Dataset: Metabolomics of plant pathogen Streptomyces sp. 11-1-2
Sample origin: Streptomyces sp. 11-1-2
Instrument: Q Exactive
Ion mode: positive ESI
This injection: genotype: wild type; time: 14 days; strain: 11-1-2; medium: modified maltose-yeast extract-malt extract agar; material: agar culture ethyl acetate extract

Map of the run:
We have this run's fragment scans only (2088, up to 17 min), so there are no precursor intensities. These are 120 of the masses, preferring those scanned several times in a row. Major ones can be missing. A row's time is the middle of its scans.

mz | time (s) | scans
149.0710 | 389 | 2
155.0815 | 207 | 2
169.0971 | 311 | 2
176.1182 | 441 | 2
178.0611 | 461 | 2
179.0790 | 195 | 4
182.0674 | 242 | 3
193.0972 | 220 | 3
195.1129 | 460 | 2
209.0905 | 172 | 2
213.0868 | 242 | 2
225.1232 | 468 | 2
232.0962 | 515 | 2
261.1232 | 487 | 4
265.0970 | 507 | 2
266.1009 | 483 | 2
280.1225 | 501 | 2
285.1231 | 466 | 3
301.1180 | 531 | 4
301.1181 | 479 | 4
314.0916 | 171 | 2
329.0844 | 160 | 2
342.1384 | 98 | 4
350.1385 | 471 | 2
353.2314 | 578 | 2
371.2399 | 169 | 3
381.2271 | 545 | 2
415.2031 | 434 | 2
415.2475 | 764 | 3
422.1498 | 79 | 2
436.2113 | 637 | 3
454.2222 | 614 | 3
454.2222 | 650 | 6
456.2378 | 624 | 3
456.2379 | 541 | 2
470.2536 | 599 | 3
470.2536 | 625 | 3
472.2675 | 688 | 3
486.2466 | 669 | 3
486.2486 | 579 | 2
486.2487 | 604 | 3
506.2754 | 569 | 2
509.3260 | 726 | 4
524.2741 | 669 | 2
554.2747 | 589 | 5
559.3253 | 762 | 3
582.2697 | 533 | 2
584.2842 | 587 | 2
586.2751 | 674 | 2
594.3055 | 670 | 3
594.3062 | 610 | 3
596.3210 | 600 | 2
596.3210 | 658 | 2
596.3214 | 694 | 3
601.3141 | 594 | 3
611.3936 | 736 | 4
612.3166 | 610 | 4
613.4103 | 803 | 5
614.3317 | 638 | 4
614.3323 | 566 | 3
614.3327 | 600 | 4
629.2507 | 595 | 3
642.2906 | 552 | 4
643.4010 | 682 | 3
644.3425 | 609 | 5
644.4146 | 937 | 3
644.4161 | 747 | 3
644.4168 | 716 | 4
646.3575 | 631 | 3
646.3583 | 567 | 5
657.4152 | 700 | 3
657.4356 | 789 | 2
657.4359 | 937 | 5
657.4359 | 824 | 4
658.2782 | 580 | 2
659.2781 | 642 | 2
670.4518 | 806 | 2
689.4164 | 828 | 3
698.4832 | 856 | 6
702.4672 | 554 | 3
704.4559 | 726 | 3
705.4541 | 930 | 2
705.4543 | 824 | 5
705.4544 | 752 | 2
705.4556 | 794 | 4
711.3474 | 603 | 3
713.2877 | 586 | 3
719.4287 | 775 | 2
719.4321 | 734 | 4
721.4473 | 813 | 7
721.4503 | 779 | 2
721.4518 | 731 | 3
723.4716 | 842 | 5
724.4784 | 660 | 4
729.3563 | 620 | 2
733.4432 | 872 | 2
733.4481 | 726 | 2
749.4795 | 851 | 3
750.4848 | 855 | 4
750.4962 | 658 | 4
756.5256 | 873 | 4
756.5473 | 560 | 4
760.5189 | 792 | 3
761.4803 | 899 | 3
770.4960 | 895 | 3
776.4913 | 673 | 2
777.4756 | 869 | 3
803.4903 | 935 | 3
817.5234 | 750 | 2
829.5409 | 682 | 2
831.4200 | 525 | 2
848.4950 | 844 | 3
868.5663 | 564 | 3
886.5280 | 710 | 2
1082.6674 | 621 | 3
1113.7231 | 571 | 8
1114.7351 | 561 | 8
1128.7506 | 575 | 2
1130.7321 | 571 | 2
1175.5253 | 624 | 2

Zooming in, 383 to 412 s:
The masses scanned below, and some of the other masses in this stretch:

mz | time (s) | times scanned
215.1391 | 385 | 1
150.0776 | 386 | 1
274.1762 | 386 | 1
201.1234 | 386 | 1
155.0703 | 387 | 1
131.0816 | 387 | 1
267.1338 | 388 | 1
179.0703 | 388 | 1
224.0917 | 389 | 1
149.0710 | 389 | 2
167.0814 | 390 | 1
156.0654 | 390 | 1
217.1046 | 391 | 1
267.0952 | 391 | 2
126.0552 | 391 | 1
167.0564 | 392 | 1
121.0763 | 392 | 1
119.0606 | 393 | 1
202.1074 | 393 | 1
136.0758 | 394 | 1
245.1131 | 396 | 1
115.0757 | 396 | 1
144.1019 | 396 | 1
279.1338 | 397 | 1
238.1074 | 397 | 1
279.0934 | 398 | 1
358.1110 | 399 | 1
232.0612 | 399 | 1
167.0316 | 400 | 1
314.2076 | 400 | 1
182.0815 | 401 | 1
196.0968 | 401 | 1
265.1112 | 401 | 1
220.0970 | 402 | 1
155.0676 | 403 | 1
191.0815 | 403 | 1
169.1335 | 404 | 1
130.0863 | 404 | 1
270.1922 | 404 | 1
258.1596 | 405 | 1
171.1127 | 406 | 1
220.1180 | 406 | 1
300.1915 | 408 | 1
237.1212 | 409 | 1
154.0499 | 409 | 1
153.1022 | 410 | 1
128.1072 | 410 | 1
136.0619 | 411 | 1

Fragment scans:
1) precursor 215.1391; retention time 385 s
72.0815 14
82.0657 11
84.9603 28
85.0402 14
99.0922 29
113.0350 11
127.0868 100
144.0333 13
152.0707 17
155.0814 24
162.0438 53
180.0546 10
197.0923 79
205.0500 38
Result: Likely formula C10H18N2O3 ([M+H]+, ion C10H19N2O3+). Some main peaks are unassigned, so the spectrum may be mixed.

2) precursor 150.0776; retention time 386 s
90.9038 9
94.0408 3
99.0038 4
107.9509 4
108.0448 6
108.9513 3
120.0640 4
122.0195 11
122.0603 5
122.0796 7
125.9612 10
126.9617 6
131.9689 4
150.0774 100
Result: Ion formula probably C6H8N5+.

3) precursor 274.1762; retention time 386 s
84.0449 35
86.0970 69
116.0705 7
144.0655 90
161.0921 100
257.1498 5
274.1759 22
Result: Likely formula C12H23N3O4 ([M+H]+, ion C12H24N3O4+). Confidence 1.00. Class: Carboxylic acids and derivatives.
Candidates for C12H23N3O4 [M+H]+, with the chance of each:
  COC(=O)C(CCC(N)=O)NC(=O)C(N)CC(C)C (in silico): 0.13
  CCC(C)C(N)C(=O)NC(CCC(N)=O)C(=O)OC (in silico): 0.05
  not listed: 0.82
Peak assignments:
  84.0449 C4H6NO+
  86.0970 C5H12N+
  116.0705 C5H10NO2+
  144.0655 C6H10NO3+
  161.0921 C6H13N2O3+
  257.1498 C12H21N2O4+
  274.1759 C12H24N3O4+ (precursor)

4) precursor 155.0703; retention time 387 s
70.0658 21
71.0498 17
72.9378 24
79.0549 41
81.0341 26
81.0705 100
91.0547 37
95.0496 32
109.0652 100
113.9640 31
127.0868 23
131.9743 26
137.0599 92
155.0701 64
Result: Precursor loses H2O to 137.0599, CH2O2 to 109.0652, CH2O2 + H2O to 91.0547, C2H2O3 to 81.0705. Fragments with one fitting formula: 109.0652 C7H9O+, 95.0496 C6H7O+, 91.0547 C7H7+, 81.0705 C6H9+, 81.0341 C5H5O+, 79.0549 C6H7+, 71.0498 C4H7O+. Possible markers: 91.0547 (benzyl or tropylium).

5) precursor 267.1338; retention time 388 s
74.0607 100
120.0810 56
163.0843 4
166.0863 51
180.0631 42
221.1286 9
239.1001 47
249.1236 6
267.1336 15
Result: Level 3: C13H18N2O4 | [M+H]+ | H-Thr-Phe-OH or isomer | CC(O)C(N)C(=O)NC(Cc1ccccc1)C(=O)O. Belongs to Organic acids and derivatives > Carboxylic acids and derivatives.
Peak assignments:
  74.0607 C3H8NO+
  120.0810 C8H10N+
  166.0863 C9H12NO2+
  221.1286 C12H17N2O2+
  249.1236 C13H17N2O3+
  267.1336 C13H19N2O4+ (precursor)

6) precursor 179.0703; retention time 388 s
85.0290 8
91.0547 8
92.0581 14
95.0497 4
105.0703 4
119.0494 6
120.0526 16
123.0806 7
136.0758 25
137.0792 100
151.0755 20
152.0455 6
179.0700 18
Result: The ion is C10H11O3+. This ion alone may not settle the call. Some main peaks are unassigned, so the spectrum may be mixed.

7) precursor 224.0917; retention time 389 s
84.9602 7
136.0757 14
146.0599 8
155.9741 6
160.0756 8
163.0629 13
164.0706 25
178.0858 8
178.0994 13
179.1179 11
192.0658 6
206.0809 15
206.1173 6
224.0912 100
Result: Likely formula C11H13NO4 ([M+H]+, ion C11H14NO4+). Confidence 0.78.
Peak assignments:
  136.0757 C8H10NO+
  146.0599 C9H8NO+
  160.0756 C10H10NO+
  163.0629 C9H9NO2+•
  164.0706 C9H10NO2+
  178.0858 C10H12NO2+
  192.0658 C10H10NO3+
  206.0809 C11H12NO3+
  224.0912 C11H14NO4+ (precursor)

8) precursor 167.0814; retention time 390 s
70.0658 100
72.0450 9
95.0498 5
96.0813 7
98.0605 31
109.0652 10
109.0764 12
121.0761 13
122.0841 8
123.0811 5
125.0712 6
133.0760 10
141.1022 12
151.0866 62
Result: The ion is C8H11N2O2+. Confidence 0.95.
Peak assignments:
  70.0658 C4H8N+
  72.0450 C3H6NO+
  95.0498 C6H7O+
  96.0813 C6H10N+
  98.0605 C5H8NO+
  109.0652 C7H9O+
  109.0764 C6H9N2+
  121.0761 C7H9N2+
  125.0712 C6H9N2O+

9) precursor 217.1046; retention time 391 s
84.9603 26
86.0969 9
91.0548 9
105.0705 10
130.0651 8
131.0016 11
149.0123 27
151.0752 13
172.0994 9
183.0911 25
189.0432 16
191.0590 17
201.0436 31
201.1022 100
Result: Fragments with one fitting formula: 105.0705 C8H9+, 91.0548 C7H7+, 86.0969 C5H12N+.

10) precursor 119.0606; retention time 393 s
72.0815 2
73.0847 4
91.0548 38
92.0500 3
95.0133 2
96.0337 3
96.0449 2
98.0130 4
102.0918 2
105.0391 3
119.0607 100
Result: Ion formula probably C7H7N2+. May be an in-source fragment.

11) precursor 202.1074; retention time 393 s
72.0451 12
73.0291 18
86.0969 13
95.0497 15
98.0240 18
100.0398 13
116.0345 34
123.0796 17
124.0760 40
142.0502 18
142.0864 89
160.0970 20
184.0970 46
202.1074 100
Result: The ion is C9H16NO4+. Confidence 1.00. Class: Organooxygen compounds.
Peak assignments:
  72.0451 C3H6NO+
  73.0291 C3H5O2+
  86.0969 C5H12N+
  95.0497 C6H7O+
  98.0240 C4H4NO2+
  100.0398 C4H6NO2+
  116.0345 C4H6NO3+
  124.0760 C7H10NO+
  142.0502 C6H8NO3+
  142.0864 C7H12NO2+
  160.0970 C7H14NO3+
  184.0970 C9H14NO3+
  202.1074 C9H16NO4+ (precursor)

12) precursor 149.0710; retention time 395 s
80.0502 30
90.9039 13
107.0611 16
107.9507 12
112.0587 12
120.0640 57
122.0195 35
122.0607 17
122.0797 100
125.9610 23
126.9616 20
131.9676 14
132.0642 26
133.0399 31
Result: Ion formula probably C8H9N2O+. Some main peaks are unassigned, so the spectrum may be mixed.

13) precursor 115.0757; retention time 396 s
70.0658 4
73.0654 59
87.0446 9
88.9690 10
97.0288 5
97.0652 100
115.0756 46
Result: Likely formula C6H10O2 ([M+H]+, ion C6H11O2+). Confidence 0.98. Class: Lactones.
Candidates for C6H10O2 [M+H]+, with the chance of each:
  5-Hexanolide, CC1CCCC(=O)O1: 0.18
  3-hexenoic acid, CCC=CCC(=O)O: 0.08
  Hexane-2,5-dione, CC(=O)CCC(C)=O: 0.04
  4-ethyl-4-methyloxetan-2-one, CCC1(C)CC(=O)O1: 0.03
  Gamma-Caprolactone, CCC1CCC(=O)O1: 0.03
  not listed: 0.64
Peak assignments:
  73.0654 C4H9O+
  87.0446 C4H7O2+
  97.0652 C6H9O+
  115.0756 C6H11O2+ (precursor)

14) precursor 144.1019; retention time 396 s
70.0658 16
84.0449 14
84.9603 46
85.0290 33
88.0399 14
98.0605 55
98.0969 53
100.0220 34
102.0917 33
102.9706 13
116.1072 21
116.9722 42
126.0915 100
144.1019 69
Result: The ion is C7H14NO2+. Confidence 1.00.
Peak assignments:
  70.0658 C4H8N+
  84.0449 C4H6NO+
  85.0290 C4H5O2+
  88.0399 C3H6NO2+
  98.0605 C5H8NO+
  98.0969 C6H12N+
  102.0917 C5H12NO+
  116.1072 C6H14NO+
  126.0915 C7H12NO+
  144.1019 C7H14NO2+ (precursor)

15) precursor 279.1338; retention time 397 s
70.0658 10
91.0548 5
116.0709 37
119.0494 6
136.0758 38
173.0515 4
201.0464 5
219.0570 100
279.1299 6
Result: Likely formula C14H18N2O4 ([M+H]+, ion C14H19N2O4+).

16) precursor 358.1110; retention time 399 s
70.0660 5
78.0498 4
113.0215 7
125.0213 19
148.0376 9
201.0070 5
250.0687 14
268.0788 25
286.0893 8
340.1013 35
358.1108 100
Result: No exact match. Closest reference: N-Acetylmuramic Acid, CC(O)=NC1C(O)OC(CO)C(O)C1OC(C)C(=O)O ([M+Na]+ 316.1003), shifted by +42.0106 (+C2H2O). (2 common, 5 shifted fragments) Ion C13H21NNaO9+, neutral C13H21NO9. The link is tentative.
Peak assignments:
  113.0215 C3H6NaO3+
  125.0213 C4H6NaO3+
  148.0376 C6H7NNaO2+
  250.0687 C10H13NNaO5+
  268.0788 C10H15NNaO6+
  340.1013 C13H19NNaO8+
  358.1108 C13H21NNaO9+ (precursor)

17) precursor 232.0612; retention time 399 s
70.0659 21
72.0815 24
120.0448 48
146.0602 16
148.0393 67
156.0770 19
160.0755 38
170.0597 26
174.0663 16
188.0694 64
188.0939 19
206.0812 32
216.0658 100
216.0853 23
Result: Precursor loses C3H2O3 to 146.0602. Fragments with one fitting formula: 156.0770 C6H10N3O2+.

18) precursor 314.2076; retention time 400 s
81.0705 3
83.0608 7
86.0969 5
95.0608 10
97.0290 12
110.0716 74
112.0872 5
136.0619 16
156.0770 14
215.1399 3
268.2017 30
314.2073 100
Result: The ion is C15H28N3O4+. Confidence 0.99.
Peak assignments:
  81.0705 C6H9+
  83.0608 C4H7N2+
  86.0969 C5H12N+
  95.0608 C5H7N2+
  97.0290 C5H5O2+
  110.0716 C5H8N3+
  112.0872 C5H10N3+
  156.0770 C6H10N3O2+
  215.1399 C10H19N2O3+
  268.2017 C14H26N3O2+
  314.2073 C15H28N3O4+ (precursor)

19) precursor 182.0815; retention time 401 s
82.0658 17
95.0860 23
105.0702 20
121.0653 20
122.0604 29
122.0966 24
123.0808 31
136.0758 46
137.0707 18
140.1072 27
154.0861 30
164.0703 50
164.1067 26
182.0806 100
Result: Likely formula C9H11NO3 ([M+H]+, ion C9H12NO3+). Confidence 0.85.
Candidates for C9H11NO3 [M+H]+, with the chance of each:
  Tyrosine, NC(Cc1ccc(O)cc1)C(=O)O: 0.16
  CNC1=CC2OC2(C=CC(=O)O)C1: 0.04
  CC12CCC(O1)C1C(=O)NC(=O)C12: 0.03
  not listed: 0.77
Peak assignments:
  82.0658 C5H8N+
  95.0860 C7H11+
  105.0702 C8H9+
  121.0653 C8H9O+
  122.0604 C7H8NO+
  123.0808 C8H11O+
  136.0758 C8H10NO+
  154.0861 C8H12NO2+
  164.0703 C9H10NO2+
  182.0806 C9H12NO3+ (precursor)

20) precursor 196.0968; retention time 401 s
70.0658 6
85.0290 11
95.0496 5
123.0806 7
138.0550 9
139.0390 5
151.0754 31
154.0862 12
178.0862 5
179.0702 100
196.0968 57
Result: Likely formula C10H13NO3 ([M+H]+, ion C10H14NO3+). Confidence 0.87. Class: Pyrans.
Candidates for C10H13NO3 [M+H]+, with the chance of each:
  Cc1cc(O)c(C2CCCN2)c(=O)o1 (in silico): 0.19
  not listed: 0.81
Peak assignments:
  70.0658 C4H8N+
  85.0290 C4H5O2+
  95.0496 C6H7O+
  123.0806 C8H11O+
  138.0550 C7H8NO2+
  139.0390 C7H7O3+
  151.0754 C9H11O2+
  154.0862 C8H12NO2+
  178.0862 C10H12NO2+
  179.0702 C10H11O3+
  196.0968 C10H14NO3+ (precursor)

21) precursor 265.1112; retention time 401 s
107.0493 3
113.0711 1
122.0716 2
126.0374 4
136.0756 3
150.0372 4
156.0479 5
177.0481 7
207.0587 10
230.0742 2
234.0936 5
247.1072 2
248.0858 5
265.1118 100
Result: Candidate ion formulas, none certain: C12H17N4OS+ 0.84. Top candidate: [M+H]+ of C12H16N4OS. If C12H17N4OS+: fragments: 248.0858 C12H14N3OS+, 230.0742 C12H12N3S+, 207.0587 C10H11N2OS+, 177.0481 C9H9N2S+, 156.0479 C7H10NOS+, 150.0372 C8H8NS+, 136.0756 C8H10NO+, 126.0374 C6H8NS+, 122.0716 C6H8N3+, 113.0711 C5H9N2O+, 107.0493 C7H7O+. Precursor loses NH3 to 248.0858, H2O + NH3 to 230.0742.

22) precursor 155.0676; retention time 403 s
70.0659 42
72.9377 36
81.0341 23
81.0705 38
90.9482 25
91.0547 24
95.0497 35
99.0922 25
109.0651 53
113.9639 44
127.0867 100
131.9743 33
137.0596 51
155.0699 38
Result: Fragments with one fitting formula: 81.0341 C5H5O+.

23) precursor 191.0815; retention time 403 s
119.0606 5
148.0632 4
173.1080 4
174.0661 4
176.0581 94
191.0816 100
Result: Likely formula C10H10N2O2 ([M+H]+, ion C10H11N2O2+). Confidence 0.94.
Peak assignments:
  119.0606 C7H7N2+
  176.0581 C9H8N2O2+•
  191.0816 C10H11N2O2+ (precursor)

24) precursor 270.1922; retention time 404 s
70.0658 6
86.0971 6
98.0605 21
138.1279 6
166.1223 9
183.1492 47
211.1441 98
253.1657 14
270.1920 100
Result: Likely formula C12H23N5O2 ([M+H]+, ion C12H24N5O2+). Confidence 0.99. Class: Carboxylic acids and derivatives.
Candidates for C12H23N5O2 [M+H]+, with the chance of each:
  cyclo(L-Leu-Arg), CC(C)CC1NC(=O)C(CCCNC(=N)N)NC1=O: 0.44
  CCC(C)C1NC(=O)C(CCCNC(=N)N)NC1=O (in silico): 0.07
  not listed: 0.49
Peak assignments:
  70.0658 C4H8N+
  86.0971 C5H12N+
  98.0605 C5H8NO+
  138.1279 C9H16N+
  166.1223 C10H16NO+
  183.1492 C10H19N2O+
  211.1441 C11H19N2O2+
  253.1657 C12H21N4O2+
  270.1920 C12H24N5O2+ (precursor)

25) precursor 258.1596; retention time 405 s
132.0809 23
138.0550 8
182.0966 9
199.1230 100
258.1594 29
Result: Candidate ion formulas, none certain: C15H20N3O+ 0.73. Top candidate: [M+H]+ of C15H19N3O. If C15H20N3O+: fragment formulas: 199.1230 C13H15N2+, 182.0966 C13H12N+, 132.0809 C9H10N+.

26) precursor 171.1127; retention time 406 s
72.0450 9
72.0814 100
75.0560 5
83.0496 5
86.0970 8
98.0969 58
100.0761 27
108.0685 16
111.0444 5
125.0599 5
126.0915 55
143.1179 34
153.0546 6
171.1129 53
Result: The ion is C8H15N2O2+. Confidence 1.00. Class: Carboxylic acids and derivatives.
Peak assignments:
  72.0450 C3H6NO+
  72.0814 C4H10N+
  75.0560 C2H7N2O+
  83.0496 C5H7O+
  86.0970 C5H12N+
  98.0969 C6H12N+
  100.0761 C5H10NO+
  108.0685 C6H8N2+•
  111.0444 C6H7O2+
  125.0599 C7H9O2+
  126.0915 C7H12NO+
  143.1179 C7H15N2O+
  171.1129 C8H15N2O2+ (precursor)

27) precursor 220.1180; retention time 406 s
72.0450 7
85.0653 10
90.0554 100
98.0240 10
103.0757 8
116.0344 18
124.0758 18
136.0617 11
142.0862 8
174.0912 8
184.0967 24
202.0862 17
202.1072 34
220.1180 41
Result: Neutral formula C9H17NO5 ([M+H]+); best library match pantothenic acid, SMILES CC(C)(CO)C(O)C(=O)NCCC(=O)O. Belongs to Organooxygen compounds.
Peak assignments:
  72.0450 C3H6NO+
  85.0653 C5H9O+
  90.0554 C3H8NO2+
  98.0240 C4H4NO2+
  103.0757 C5H11O2+ (*C(O)C(C)(C)CO)
  116.0344 C4H6NO3+ (*C(=O)NCCC(=O)O)
  124.0758 C7H10NO+
  142.0862 C7H12NO2+
  184.0967 C9H14NO3+
  202.1072 C9H16NO4+
  220.1180 C9H18NO5+ (precursor)

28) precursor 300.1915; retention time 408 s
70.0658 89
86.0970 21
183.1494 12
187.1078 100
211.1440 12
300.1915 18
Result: Likely formula C14H25N3O4 ([M+H]+, ion C14H26N3O4+). Confidence 1.00. Class: Carboxylic acids and derivatives.
Candidates for C14H25N3O4 [M+H]+, with the chance of each:
  Ile-Pro-Ala, CCC(C)C(N)C(=O)N1CCCC1C(=O)NC(C)C(=O)O: 0.16
  Leu-Pro-Ala, CC(C)CC(N)C(=O)N1CCCC1C(=O)NC(C)C(=O)O: 0.11
  not listed: 0.73
Peak assignments:
  70.0658 C4H8N+
  86.0970 C5H12N+
  183.1494 C10H19N2O+
  187.1078 C8H15N2O3+
  211.1440 C11H19N2O2+
  300.1915 C14H26N3O4+ (precursor)

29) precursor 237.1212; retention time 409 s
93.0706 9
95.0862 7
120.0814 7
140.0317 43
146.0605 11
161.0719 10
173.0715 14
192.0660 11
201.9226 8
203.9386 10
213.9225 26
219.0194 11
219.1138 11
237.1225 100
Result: The ion is C10H18N2NaO3+. This ion alone may not settle the call.

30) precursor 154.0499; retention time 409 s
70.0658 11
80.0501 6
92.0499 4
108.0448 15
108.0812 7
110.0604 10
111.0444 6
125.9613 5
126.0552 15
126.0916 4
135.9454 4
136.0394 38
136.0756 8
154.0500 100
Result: Likely formula C7H7NO3 ([M+H]+, ion C7H8NO3+). Confidence 0.92.
Candidates for C7H7NO3 [M+H]+, with the chance of each:
  5-Aminosalicylic acid, Nc1ccc(O)c(C(=O)O)c1: 0.23
  2-Amino-5-hydroxybenzoic acid, Nc1ccc(O)cc1C(=O)O: 0.09
  3-Hydroxyanthranilic acid, Nc1c(O)cccc1C(=O)O: 0.05
  not listed: 0.63
Peak assignments:
  70.0658 C4H8N+
  80.0501 C5H6N+
  92.0499 C6H6N+
  108.0448 C6H6NO+
  110.0604 C6H8NO+
  111.0444 C6H7O2+
  126.0552 C6H8NO2+
  136.0394 C7H6NO2+
  154.0500 C7H8NO3+ (precursor)

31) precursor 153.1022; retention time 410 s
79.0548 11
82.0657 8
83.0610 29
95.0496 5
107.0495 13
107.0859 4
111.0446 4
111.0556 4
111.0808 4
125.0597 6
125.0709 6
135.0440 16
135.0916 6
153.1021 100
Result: The ion is C8H13N2O+. Confidence 0.97.
Peak assignments:
  79.0548 C6H7+
  82.0657 C5H8N+
  83.0610 C4H7N2+
  95.0496 C6H7O+
  107.0495 C7H7O+
  111.0556 C5H7N2O+
  111.0808 C7H11O+
  125.0709 C6H9N2O+
  135.0916 C8H11N2+
  153.1021 C8H13N2O+ (precursor)

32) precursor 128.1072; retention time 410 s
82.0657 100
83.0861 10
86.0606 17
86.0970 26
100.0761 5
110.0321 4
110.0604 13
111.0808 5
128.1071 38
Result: Likely formula C7H13NO ([M+H]+, ion C7H14NO+). Confidence 0.72.
Peak assignments:
  82.0657 C5H8N+
  83.0861 C6H11+
  86.0606 C4H8NO+
  86.0970 C5H12N+
  100.0761 C5H10NO+
  111.0808 C7H11O+
  128.1071 C7H14NO+ (precursor)

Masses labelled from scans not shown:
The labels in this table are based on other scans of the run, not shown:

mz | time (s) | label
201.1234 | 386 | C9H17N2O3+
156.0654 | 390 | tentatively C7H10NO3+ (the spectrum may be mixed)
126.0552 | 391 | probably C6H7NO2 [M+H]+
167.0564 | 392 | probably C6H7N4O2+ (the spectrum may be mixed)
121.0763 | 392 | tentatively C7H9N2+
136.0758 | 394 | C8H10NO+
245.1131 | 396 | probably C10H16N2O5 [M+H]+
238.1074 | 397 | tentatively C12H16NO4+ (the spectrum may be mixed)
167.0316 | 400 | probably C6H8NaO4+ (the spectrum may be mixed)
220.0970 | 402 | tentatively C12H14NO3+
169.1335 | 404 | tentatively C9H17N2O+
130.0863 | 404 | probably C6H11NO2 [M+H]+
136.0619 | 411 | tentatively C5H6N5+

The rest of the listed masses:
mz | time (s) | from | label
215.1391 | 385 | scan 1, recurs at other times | probably C10H18N2O3 [M+H]+ (the spectrum may be mixed) (perhaps background, or a peak's tail)
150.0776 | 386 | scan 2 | tentatively C6H8N5+
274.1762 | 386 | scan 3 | probably C12H23N3O4 [M+H]+
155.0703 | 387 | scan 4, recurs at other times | unassigned (perhaps background, or a peak's tail)
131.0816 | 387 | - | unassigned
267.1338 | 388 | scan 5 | tentatively H-Thr-Phe-OH or an isomer, C13H18N2O4 [M+H]+
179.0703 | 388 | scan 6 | probably C10H11O3+ (the spectrum may be mixed)
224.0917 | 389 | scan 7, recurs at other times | probably C11H13NO4 [M+H]+ (perhaps background, or a peak's tail)
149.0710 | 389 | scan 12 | tentatively C8H9N2O+ (the spectrum may be mixed)
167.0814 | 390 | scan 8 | C8H11N2O2+
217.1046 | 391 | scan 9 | unassigned
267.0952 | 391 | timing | probably [M+Na]+ of the molecule that gives 245.1131 (C10H16N2O5)
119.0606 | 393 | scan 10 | tentatively C7H7N2+
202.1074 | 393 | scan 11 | C9H16NO4+
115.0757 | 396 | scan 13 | probably C6H10O2 [M+H]+
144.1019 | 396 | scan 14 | C7H14NO2+
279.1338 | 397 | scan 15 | probably C14H18N2O4 [M+H]+
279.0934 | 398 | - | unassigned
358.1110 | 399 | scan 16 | probably C13H21NO9 [M+Na]+
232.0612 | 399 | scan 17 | unassigned
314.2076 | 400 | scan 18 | C15H28N3O4+
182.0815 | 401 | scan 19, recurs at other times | probably C9H11NO3 [M+H]+ (perhaps background, or a peak's tail)
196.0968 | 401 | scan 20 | probably C10H13NO3 [M+H]+
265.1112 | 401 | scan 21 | unassigned
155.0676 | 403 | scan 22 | unassigned
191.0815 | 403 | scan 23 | probably C10H10N2O2 [M+H]+
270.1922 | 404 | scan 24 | probably C12H23N5O2 [M+H]+
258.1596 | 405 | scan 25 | unassigned
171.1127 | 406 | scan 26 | C8H15N2O2+
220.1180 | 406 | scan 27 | putatively pantothenic acid, C9H17NO5 [M+H]+
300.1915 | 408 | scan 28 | probably C14H25N3O4 [M+H]+
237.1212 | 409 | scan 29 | probably C10H18N2NaO3+
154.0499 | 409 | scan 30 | probably C7H7NO3 [M+H]+
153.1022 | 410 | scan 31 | C8H13N2O+
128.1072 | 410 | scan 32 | probably C7H13NO [M+H]+

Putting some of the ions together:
- At 396 s, 2 masses probably come from one molecule, C10H16N2O5: 245.1131 [M+H]+ and 267.0952 [M+Na]+.